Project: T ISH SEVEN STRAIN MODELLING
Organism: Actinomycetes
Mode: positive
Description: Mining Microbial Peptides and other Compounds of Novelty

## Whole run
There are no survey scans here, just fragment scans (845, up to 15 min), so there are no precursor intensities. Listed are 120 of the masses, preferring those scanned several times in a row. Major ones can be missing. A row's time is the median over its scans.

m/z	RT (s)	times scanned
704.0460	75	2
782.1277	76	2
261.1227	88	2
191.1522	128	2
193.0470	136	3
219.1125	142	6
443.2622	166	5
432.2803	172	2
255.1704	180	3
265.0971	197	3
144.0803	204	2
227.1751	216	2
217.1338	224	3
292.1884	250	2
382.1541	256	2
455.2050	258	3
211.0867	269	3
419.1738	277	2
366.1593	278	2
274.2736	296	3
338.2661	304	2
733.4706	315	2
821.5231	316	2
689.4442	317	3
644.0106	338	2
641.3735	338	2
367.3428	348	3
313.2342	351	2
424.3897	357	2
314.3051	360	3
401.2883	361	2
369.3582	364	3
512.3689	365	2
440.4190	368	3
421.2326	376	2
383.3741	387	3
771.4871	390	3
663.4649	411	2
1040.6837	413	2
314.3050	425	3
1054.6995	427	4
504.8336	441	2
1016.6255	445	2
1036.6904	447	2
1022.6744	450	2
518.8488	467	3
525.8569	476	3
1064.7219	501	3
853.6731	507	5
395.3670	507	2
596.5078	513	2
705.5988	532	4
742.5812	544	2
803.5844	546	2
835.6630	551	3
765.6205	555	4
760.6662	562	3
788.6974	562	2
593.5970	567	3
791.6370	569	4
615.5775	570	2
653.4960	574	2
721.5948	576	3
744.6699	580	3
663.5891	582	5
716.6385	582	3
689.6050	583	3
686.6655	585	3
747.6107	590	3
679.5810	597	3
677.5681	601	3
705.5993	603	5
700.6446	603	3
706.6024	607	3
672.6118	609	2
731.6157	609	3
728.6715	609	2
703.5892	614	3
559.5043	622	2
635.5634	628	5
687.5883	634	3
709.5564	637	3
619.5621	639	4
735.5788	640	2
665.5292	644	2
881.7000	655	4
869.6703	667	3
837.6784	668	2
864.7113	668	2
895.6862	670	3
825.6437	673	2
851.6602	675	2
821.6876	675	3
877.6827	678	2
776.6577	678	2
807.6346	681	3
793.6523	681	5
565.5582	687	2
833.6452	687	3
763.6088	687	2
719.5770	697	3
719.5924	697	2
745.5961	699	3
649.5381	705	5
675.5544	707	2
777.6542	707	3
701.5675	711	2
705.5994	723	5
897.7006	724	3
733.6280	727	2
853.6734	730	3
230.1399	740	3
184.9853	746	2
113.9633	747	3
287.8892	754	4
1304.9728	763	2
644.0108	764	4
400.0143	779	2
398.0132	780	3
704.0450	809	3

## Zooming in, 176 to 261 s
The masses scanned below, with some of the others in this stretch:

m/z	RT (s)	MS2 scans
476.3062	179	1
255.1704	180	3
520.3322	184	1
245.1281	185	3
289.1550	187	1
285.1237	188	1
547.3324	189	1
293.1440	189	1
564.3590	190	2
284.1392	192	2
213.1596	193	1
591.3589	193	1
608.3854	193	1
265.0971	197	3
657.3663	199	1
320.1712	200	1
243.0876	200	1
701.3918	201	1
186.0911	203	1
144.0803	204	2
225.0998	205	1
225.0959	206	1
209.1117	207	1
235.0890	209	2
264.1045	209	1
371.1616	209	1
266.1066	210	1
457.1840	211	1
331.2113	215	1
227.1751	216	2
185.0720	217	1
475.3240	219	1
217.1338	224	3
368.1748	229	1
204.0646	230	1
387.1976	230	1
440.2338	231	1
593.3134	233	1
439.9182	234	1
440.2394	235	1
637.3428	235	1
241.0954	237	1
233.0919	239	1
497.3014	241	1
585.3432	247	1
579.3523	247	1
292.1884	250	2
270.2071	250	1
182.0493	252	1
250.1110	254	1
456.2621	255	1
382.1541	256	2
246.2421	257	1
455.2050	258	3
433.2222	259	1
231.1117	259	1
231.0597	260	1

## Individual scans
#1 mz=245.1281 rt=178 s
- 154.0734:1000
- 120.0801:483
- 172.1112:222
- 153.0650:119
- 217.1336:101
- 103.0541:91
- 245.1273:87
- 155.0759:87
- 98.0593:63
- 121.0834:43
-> Composition C14H17N2O2+; not identified further. Class: Carboxylic acids and derivatives.
Assigned peaks: 245.1273 precursor; 217.1336 C13H17N2O+; 172.1112 C12H14N+; 153.0650 C7H9N2O2+; 120.0801 C8H10N+; 103.0541 C8H7+; 98.0593 C5H8NO+

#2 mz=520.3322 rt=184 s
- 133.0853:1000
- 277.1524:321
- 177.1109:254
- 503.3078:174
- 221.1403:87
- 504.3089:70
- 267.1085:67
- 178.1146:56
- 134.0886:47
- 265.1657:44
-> Composition C22H50NO12+; not identified further. Class: Organooxygen compounds.
Assigned peaks: 503.3078 C22H47O12+; 177.1109 C8H17O4+; 133.0853 C6H13O3+

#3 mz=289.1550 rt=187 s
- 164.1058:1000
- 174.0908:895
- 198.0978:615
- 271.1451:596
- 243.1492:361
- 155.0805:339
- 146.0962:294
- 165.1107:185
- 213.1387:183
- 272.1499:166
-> C16H21N2O3+; most likely C16H20N2O3 as [M+H]+. No structure assigned.
Assigned peaks: 271.1451 C16H19N2O2+; 243.1492 C15H19N2O+; 213.1387 C14H17N2+; 174.0908 C11H12NO+; 164.1058 C10H14NO+; 155.0805 C7H11N2O2+; 146.0962 C10H12N+

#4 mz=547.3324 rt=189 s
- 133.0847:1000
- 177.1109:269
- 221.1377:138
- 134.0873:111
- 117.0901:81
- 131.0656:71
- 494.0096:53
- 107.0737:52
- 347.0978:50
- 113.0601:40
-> [M+H]+ of C24H50O13, probably dodecaethylene glycol, OCCOCCOCCOCCOCCOCCOCCOCCOCCOCCOCCOCCO. Class: Organooxygen compounds.
Structure candidates for C24H50O13 [M+H]+, most likely first: dodecaethylene glycol, OCCOCCOCCOCCOCCOCCOCCOCCOCCOCCOCCOCCO, p=0.83; not listed, p=0.17
Assigned peaks: 221.1377 C10H21O5+ (*CCOCCOCCOCCOCCO); 177.1109 C8H17O4+ (*CCOCCOCCOCCO); 133.0847 C6H13O3+ (*CCOCCOCCO); 117.0901 C6H13O2+; 113.0601 C6H9O2+

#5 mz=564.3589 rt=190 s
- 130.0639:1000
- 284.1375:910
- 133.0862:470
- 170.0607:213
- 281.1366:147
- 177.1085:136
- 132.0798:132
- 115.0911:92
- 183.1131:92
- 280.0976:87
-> Appears at about the same time as scan 4, and together they fit one molecule, C24H50O13, as [M+H]+ there and [M+NH4]+ here. The ion is then C24H54NO13+.
Assigned peaks: 281.1366 C15H21O5+; 133.0862 C6H13O3+

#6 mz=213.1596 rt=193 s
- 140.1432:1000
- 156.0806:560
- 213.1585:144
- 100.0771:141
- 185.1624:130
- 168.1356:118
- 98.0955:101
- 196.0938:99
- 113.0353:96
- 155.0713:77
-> C11H21N2O2+; most likely C11H20N2O2 as [M+H]+. No structure assigned. Class: Carboxylic acids and derivatives.
Structure candidates for C11H20N2O2 [M+H]+, most likely first: Brivaracetam, CCCC1CC(=O)N(C(CC)C(N)=O)C1, p=0.12; 3-[(2S)-butan-2-yl]-6-propan-2-ylpiperazine-2,5-dione, CCC(C)C1NC(=O)C(C(C)C)NC1=O, p=0.07; not listed, p=0.81
Assigned peaks: 213.1585 precursor; 185.1624 C10H21N2O+; 140.1432 C9H18N+; 113.0353 C4H5N2O2+; 98.0955 C6H12N+

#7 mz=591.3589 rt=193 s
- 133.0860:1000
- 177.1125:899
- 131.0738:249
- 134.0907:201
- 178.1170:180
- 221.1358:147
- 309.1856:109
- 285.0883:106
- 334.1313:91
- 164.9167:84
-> [M+H]+ of C26H54O14, probably HO-PEG13-OH, OCCOCCOCCOCCOCCOCCOCCOCCOCCOCCOCCOCCOCCO. Class: Organooxygen compounds.
Structure candidates for C26H54O14 [M+H]+, most likely first: HO-PEG13-OH, OCCOCCOCCOCCOCCOCCOCCOCCOCCOCCOCCOCCOCCO, p=0.83; not listed, p=0.17
Assigned peaks: 309.1856 C21H25O2+; 221.1358 C10H21O5+ (*CCOCCOCCOCCOCCO); 177.1125 C8H17O4+ (*CCOCCOCCOCCO); 133.0860 C6H13O3+ (*CCOCCOCCO)

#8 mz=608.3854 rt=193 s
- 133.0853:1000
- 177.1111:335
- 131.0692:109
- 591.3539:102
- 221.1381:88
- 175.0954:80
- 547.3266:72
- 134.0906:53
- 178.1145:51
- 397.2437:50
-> Appears at about the same time as scan 7, and the two masses fit one molecule, C26H54O14, as [M+H]+ there and [M+NH4]+ here. [M+NH4]+ of C26H54O14, probably HO-PEG13-OH, OCCOCCOCCOCCOCCOCCOCCOCCOCCOCCOCCOCCOCCO.
Structure candidates for C26H54O14 [M+NH4]+, most likely first: HO-PEG13-OH, OCCOCCOCCOCCOCCOCCOCCOCCOCCOCCOCCOCCOCCO, p=0.85; not listed, p=0.15
Assigned peaks: 591.3539 C26H55O14+; 547.3266 C24H51O13+ (*OCCOCCOCCOCCOCCOCCOCCOCCOCCOCCOCCOCCO); 221.1381 C10H21O5+ (*CCOCCOCCOCCOCCO); 177.1111 C8H17O4+ (*CCOCCOCCOCCO); 175.0954 C8H15O4+; 133.0853 C6H13O3+ (*CCOCCOCCO); 131.0692 C6H11O3+

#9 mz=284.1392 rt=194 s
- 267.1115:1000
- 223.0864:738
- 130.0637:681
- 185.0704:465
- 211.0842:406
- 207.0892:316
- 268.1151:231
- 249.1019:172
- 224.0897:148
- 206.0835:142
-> Composition C16H18N3O2+; not identified further. A better scan would help confirm this.
Assigned peaks: 267.1115 C16H15N2O2+; 249.1019 C16H13N2O+; 223.0864 C14H11N2O+; 211.0842 C13H11N2O+; 207.0892 C14H11N2+; 185.0704 C11H9N2O+; 130.0637 C9H8N+

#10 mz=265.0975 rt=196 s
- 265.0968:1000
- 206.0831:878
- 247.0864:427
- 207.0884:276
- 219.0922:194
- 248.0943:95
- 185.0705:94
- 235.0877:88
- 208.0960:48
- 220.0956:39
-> [M+H]+ of C16H12N2O2, probably Perlolyrine, OCc1ccc(-c2nccc3c2[nH]c2ccccc23)o1.
Structure candidates for C16H12N2O2 [M+H]+, most likely first: Perlolyrine, OCc1ccc(-c2nccc3c2[nH]c2ccccc23)o1, p=0.74; not listed, p=0.26
Assigned peaks: 265.0968 precursor; 247.0864 C16H11N2O+; 219.0922 C15H11N2+; 185.0705 C11H9N2O+

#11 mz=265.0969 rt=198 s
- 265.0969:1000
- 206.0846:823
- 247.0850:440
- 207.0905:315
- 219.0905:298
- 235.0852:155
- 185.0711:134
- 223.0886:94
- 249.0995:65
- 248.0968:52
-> Composition C16H13N2O2+; not identified further.
Assigned peaks: 265.0969 precursor; 247.0850 C16H11N2O+; 235.0852 C15H11N2O+; 219.0905 C15H11N2+; 185.0711 C11H9N2O+

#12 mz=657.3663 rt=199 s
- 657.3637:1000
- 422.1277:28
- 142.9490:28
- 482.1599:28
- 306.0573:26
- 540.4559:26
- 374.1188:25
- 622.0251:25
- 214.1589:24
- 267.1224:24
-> Composition C28H58NaO15+; not identified further. Another ion of the same compound would help confirm this.

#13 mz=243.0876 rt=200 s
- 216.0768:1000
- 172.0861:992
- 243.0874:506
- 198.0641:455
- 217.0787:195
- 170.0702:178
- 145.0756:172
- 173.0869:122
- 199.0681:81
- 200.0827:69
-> [M+H]+ of lumichrome (C12H10N4O2); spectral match. Cc1cc2nc3c(=O)[nH]c(=O)[nH]c3nc2cc1C No standard was run, so an isomer is possible. Compound class: Organoheterocyclic compounds > Pteridines and derivatives.
Assigned peaks: 243.0874 precursor; 216.0768 C11H10N3O2+; 198.0641 C11H8N3O+; 172.0861 C10H10N3+; 170.0702 C10H8N3+; 145.0756 C9H9N2+

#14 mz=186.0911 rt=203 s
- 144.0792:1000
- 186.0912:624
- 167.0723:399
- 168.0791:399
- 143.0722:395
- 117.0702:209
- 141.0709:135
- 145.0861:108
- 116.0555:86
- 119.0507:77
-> C12H12NO+; most likely C12H11NO as [M+H]+. No structure assigned. A better scan would help confirm this.
Assigned peaks: 186.0912 precursor; 168.0791 C12H10N+; 144.0792 C10H10N+; 117.0702 C9H9+

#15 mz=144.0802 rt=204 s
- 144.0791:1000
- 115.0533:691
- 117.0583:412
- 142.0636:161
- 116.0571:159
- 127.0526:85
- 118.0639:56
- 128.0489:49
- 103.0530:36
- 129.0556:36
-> Composition C10H10N+; not identified further.
Assigned peaks: 144.0791 precursor; 128.0489 C9H6N+; 127.0526 C10H7+; 115.0533 C9H7+; 103.0530 C8H7+

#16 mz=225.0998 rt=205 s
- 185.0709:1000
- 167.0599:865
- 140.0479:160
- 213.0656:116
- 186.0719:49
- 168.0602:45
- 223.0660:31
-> Composition C12H14N2NaO+; not identified further. Another ion of the same compound would help confirm this.

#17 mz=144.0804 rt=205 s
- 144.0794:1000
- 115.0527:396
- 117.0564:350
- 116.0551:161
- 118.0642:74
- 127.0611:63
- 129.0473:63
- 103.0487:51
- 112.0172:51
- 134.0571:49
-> Composition C10H10N+; not identified further. A better scan would help confirm this.
Assigned peaks: 144.0794 precursor; 118.0642 C8H8N+; 115.0527 C9H7+

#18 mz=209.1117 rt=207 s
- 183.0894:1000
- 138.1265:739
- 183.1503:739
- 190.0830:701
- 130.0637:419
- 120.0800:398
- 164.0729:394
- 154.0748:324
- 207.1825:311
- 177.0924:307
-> Small ions: 120.0800 C8H10N+. Formula: undetermined. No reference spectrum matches.

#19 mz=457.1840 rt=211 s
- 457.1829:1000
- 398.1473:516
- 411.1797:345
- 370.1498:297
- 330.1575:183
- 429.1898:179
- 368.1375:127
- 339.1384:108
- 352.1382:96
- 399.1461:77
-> Losses from the precursor: CO to 429.1898. Formula: undetermined. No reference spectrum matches.

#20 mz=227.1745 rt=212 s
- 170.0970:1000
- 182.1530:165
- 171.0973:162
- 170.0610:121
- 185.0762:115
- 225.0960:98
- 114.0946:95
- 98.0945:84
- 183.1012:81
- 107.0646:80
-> Composition C12H23N2O2+; not identified further. A better scan would help confirm this. Much of the strong signal is not assigned to this ion.

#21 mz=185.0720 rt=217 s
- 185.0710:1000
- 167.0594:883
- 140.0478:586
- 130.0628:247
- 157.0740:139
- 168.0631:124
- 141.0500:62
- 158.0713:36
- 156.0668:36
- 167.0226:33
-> C11H9N2O+; most likely C11H8N2O as [M+H]+. No structure assigned.
Assigned peaks: 185.0710 precursor; 167.0594 C11H7N2+; 157.0740 C10H9N2+; 140.0478 C10H6N+

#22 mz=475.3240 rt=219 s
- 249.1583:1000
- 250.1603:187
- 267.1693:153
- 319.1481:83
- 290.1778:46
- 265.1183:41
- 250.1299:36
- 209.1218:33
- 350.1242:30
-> Tentative composition C24H44N4NaO4+. Another ion of the same compound would help confirm this.
Assigned peaks: 265.1183 C13H17N2O4+

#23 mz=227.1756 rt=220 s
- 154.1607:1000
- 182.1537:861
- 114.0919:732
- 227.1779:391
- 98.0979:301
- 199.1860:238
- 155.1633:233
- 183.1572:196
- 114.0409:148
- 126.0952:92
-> Tentative composition C12H23N2O2+. The call may need more than this one scan.

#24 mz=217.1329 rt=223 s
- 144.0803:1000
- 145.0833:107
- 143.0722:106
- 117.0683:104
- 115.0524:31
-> Tentatively C3:0 Tryptamine, CCC(=O)NCCc1c[nH]c2ccccc12 or a related isomer (C13H16N2O, [M+H]+). Class: Indoles and derivatives.
Structure candidates for C13H16N2O [M+H]+, most likely first: C3:0 Tryptamine, CCC(=O)NCCc1c[nH]c2ccccc12, p=0.19; 1-[2-(1H-indol-3-yl)ethylamino]propan-2-one, CC(=O)CNCCc1c[nH]c2ccccc12, p=0.12; Nb-Acetyl-Nb-methyltryptamine, CC(=O)N(C)CCc1c[nH]c2ccccc12, p=0.04; not listed, p=0.65
Assigned peaks: 144.0803 C10H10N+; 117.0683 C9H9+

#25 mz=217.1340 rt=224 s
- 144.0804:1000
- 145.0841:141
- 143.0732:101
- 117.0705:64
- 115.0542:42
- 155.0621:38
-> Tentatively C3:0 Tryptamine, CCC(=O)NCCc1c[nH]c2ccccc12 or a related isomer (C13H16N2O, [M+H]+).
Structure candidates for C13H16N2O [M+H]+, most likely first: C3:0 Tryptamine, CCC(=O)NCCc1c[nH]c2ccccc12, p=0.19; 1-[2-(1H-indol-3-yl)ethylamino]propan-2-one, CC(=O)CNCCc1c[nH]c2ccccc12, p=0.12; Nb-Acetyl-Nb-methyltryptamine, CC(=O)N(C)CCc1c[nH]c2ccccc12, p=0.04; not listed, p=0.65
Assigned peaks: 144.0804 C10H10N+; 117.0705 C9H9+; 115.0542 C9H7+

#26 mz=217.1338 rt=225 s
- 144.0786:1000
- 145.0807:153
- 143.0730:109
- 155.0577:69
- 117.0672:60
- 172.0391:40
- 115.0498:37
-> Composition C13H17N2O+; not identified further. A better scan would help confirm this. Much of the strong signal is not assigned to this ion.

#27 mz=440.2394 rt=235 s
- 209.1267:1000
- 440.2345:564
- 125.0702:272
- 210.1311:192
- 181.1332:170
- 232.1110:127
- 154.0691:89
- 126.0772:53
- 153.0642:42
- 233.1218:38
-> Candidate ion formulas, none certain: C21H34N3O7+, score 0.11. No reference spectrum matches.

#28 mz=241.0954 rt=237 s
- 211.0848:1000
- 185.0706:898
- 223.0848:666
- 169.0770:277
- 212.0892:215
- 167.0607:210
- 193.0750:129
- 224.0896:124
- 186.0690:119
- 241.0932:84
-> Losses from the precursor: H2O to 223.0848, CH2O to 211.0848. Candidate ion formulas, none certain: C14H13N2O2+, score 0.79. If right, neutral C14H12N2O2, [M+H]+. Under C14H13N2O2+: assigned product ions: 223.0848 C14H11N2O+, 211.0848 C13H11N2O+, 193.0750 C13H9N2+, 185.0706 C11H9N2O+, 167.0607 C11H7N2+. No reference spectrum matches.

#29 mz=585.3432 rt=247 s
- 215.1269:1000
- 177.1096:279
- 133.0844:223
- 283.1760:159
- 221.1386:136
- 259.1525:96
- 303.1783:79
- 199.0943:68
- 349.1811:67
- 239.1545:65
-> C27H53O13+; most likely C27H52O13 as [M+H]+. No structure assigned. A better scan would help confirm this.
Structure candidates for C27H52O13 [M+H]+, most likely first: O=C(O)CCCCCCCC(=O)OCCOCCOCCOCCOCCOCCOCCOCCOCCO (in silico), p=0.07; O=C(CCCCCCCC(=O)OCCOCCOCCOCCOCCO)OCCOCCOCCOCCO (in silico), p=0.07; not listed, p=0.86
Assigned peaks: 349.1811 C16H29O8+; 303.1783 C15H27O6+; 283.1760 C12H27O7+; 259.1525 C13H23O5+; 221.1386 C10H21O5+; 215.1269 C11H19O4+; 199.0943 C10H15O4+; 133.0844 C6H13O3+

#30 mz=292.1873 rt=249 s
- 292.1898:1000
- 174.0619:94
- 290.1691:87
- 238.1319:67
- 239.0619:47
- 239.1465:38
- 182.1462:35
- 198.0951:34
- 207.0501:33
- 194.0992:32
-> Formula: undetermined. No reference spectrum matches.

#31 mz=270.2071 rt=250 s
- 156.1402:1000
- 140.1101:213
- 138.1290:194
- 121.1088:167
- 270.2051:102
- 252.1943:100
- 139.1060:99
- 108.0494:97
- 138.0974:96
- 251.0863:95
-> Tentative composition C15H28NO3+. Much of the strong signal is not assigned to this ion.

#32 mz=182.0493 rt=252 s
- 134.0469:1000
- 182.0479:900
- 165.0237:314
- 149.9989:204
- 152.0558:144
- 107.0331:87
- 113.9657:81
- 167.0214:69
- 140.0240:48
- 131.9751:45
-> Tentative composition C6H8N5S+. The call may need more than this one scan.

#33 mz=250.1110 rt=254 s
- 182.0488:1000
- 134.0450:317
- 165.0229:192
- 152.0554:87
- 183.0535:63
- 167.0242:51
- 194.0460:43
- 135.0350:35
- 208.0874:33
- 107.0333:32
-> C11H16N5S+; most likely C11H15N5S as [M+H]+. No structure assigned.
Structure candidates for C11H15N5S [M+H]+, most likely first: N-(3-methylbut-2-enyl)-2-methylsulfanyl-7H-purin-6-amine, CSc1nc(NCC=C(C)C)c2[nH]cnc2n1, p=0.34; not listed, p=0.66
Assigned peaks: 182.0488 C6H8N5S+; 165.0229 C6H5N4S+; 134.0450 C5H4N5+

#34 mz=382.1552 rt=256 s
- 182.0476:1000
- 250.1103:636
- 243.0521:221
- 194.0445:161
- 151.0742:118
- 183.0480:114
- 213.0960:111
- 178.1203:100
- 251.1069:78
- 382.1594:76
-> [M+H]+ of C16H23N5O4S; best candidate, uncertain: CSc1nc(NCC=C(C)C)c2ncn(C3OC(CO)C(O)C3O)c2n1. Class: Purine nucleosides.
Structure candidates for C16H23N5O4S [M+H]+, most likely first: CSc1nc(NCC=C(C)C)c2ncn(C3OC(CO)C(O)C3O)c2n1, p=0.67; not listed, p=0.33
Assigned peaks: 250.1103 C11H16N5S+; 243.0521 C8H11N4O3S+; 213.0960 C8H13N4O3+; 151.0742 C9H11O2+

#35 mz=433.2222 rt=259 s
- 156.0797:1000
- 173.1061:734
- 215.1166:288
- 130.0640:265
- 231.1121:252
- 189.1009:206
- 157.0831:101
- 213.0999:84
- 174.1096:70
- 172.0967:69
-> Tentative composition C25H29N4O3+.
Assigned peaks: 231.1121 C13H15N2O2+; 215.1166 C13H15N2O+; 213.0999 C13H13N2O+; 189.1009 C11H13N2O+; 173.1061 C11H13N2+; 172.0967 C8H14NO3+; 156.0797 C11H10N+; 130.0640 C9H8N+

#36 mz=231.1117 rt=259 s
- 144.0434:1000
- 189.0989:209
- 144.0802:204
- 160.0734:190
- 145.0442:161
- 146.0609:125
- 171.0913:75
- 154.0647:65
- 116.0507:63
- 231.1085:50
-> C13H15N2O2+; most likely C13H14N2O2 as [M+H]+. No structure assigned.
Assigned peaks: 171.0913 C11H11N2+; 154.0647 C11H8N+; 144.0802 C10H10N+; 144.0434 C9H6NO+

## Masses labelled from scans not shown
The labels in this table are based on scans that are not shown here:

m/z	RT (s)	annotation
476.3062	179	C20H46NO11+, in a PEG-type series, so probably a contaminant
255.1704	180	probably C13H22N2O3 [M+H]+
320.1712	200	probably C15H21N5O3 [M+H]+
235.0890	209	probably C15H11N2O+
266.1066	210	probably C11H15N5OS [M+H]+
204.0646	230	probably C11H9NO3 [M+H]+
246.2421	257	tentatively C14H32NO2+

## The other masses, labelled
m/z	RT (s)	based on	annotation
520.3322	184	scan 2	C22H50NO12+, in a PEG-type series, so probably a contaminant
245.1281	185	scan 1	C14H17N2O2+
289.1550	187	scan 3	probably C16H20N2O3 [M+H]+
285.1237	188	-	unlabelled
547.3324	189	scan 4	likely dodecaethylene glycol, C24H50O13 [M+H]+, usually a lab contaminant
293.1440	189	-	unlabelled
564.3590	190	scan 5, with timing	probably [M+NH4]+ of the molecule that gives 547.3324 (likely dodecaethylene glycol), usually a lab contaminant
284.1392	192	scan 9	probably C16H18N3O2+
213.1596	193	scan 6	probably C11H20N2O2 [M+H]+
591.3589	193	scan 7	likely HO-PEG13-OH, C26H54O14 [M+H]+, usually a lab contaminant
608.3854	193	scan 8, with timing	probably [M+NH4]+ of the molecule that gives 591.3589 (likely HO-PEG13-OH), usually a lab contaminant
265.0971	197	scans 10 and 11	likely Perlolyrine, C16H12N2O2 [M+H]+
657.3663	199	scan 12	probably C28H58NaO15+
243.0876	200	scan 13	putatively lumichrome, C12H10N4O2 [M+H]+
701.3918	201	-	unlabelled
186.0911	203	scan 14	probably C12H11NO [M+H]+
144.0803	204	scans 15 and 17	C10H10N+
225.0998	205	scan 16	probably C12H14N2NaO+
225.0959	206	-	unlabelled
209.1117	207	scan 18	unlabelled
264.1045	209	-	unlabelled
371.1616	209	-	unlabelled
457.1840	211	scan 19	unlabelled
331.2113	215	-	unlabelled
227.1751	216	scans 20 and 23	probably C12H23N2O2+ (the spectrum may be mixed)
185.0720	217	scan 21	probably C11H8N2O [M+H]+
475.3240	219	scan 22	tentatively C24H44N4NaO4+
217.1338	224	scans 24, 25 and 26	tentatively C3:0 Tryptamine or an isomer, C13H16N2O [M+H]+
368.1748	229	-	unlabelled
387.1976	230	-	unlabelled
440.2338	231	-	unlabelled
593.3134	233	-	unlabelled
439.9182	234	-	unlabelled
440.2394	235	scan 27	unlabelled
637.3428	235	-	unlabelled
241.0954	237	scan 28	unlabelled
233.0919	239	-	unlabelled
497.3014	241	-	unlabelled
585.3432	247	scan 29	probably C27H52O13 [M+H]+
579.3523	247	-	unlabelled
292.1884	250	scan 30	unlabelled
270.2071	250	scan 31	tentatively C15H28NO3+ (the spectrum may be mixed)
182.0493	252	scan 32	tentatively C6H8N5S+
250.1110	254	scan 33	probably C11H15N5S [M+H]+
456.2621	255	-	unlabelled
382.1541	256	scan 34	tentatively CSc1nc(NCC=C(C)C)c2ncn(C3OC(CO)C(O)C3O)c2n1, C16H23N5O4S [M+H]+
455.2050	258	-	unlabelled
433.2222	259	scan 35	tentatively C25H29N4O3+
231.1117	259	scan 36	probably C13H14N2O2 [M+H]+
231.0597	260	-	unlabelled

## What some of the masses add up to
- At 189 s, 2 masses probably come from one molecule, likely dodecaethylene glycol (C24H50O13), usually a lab contaminant: 547.3324 [M+H]+ and 564.3590 [M+NH4]+.
- At 193 s, 2 masses probably come from one molecule, likely HO-PEG13-OH (C26H54O14), usually a lab contaminant: 591.3589 [M+H]+ and 608.3854 [M+NH4]+.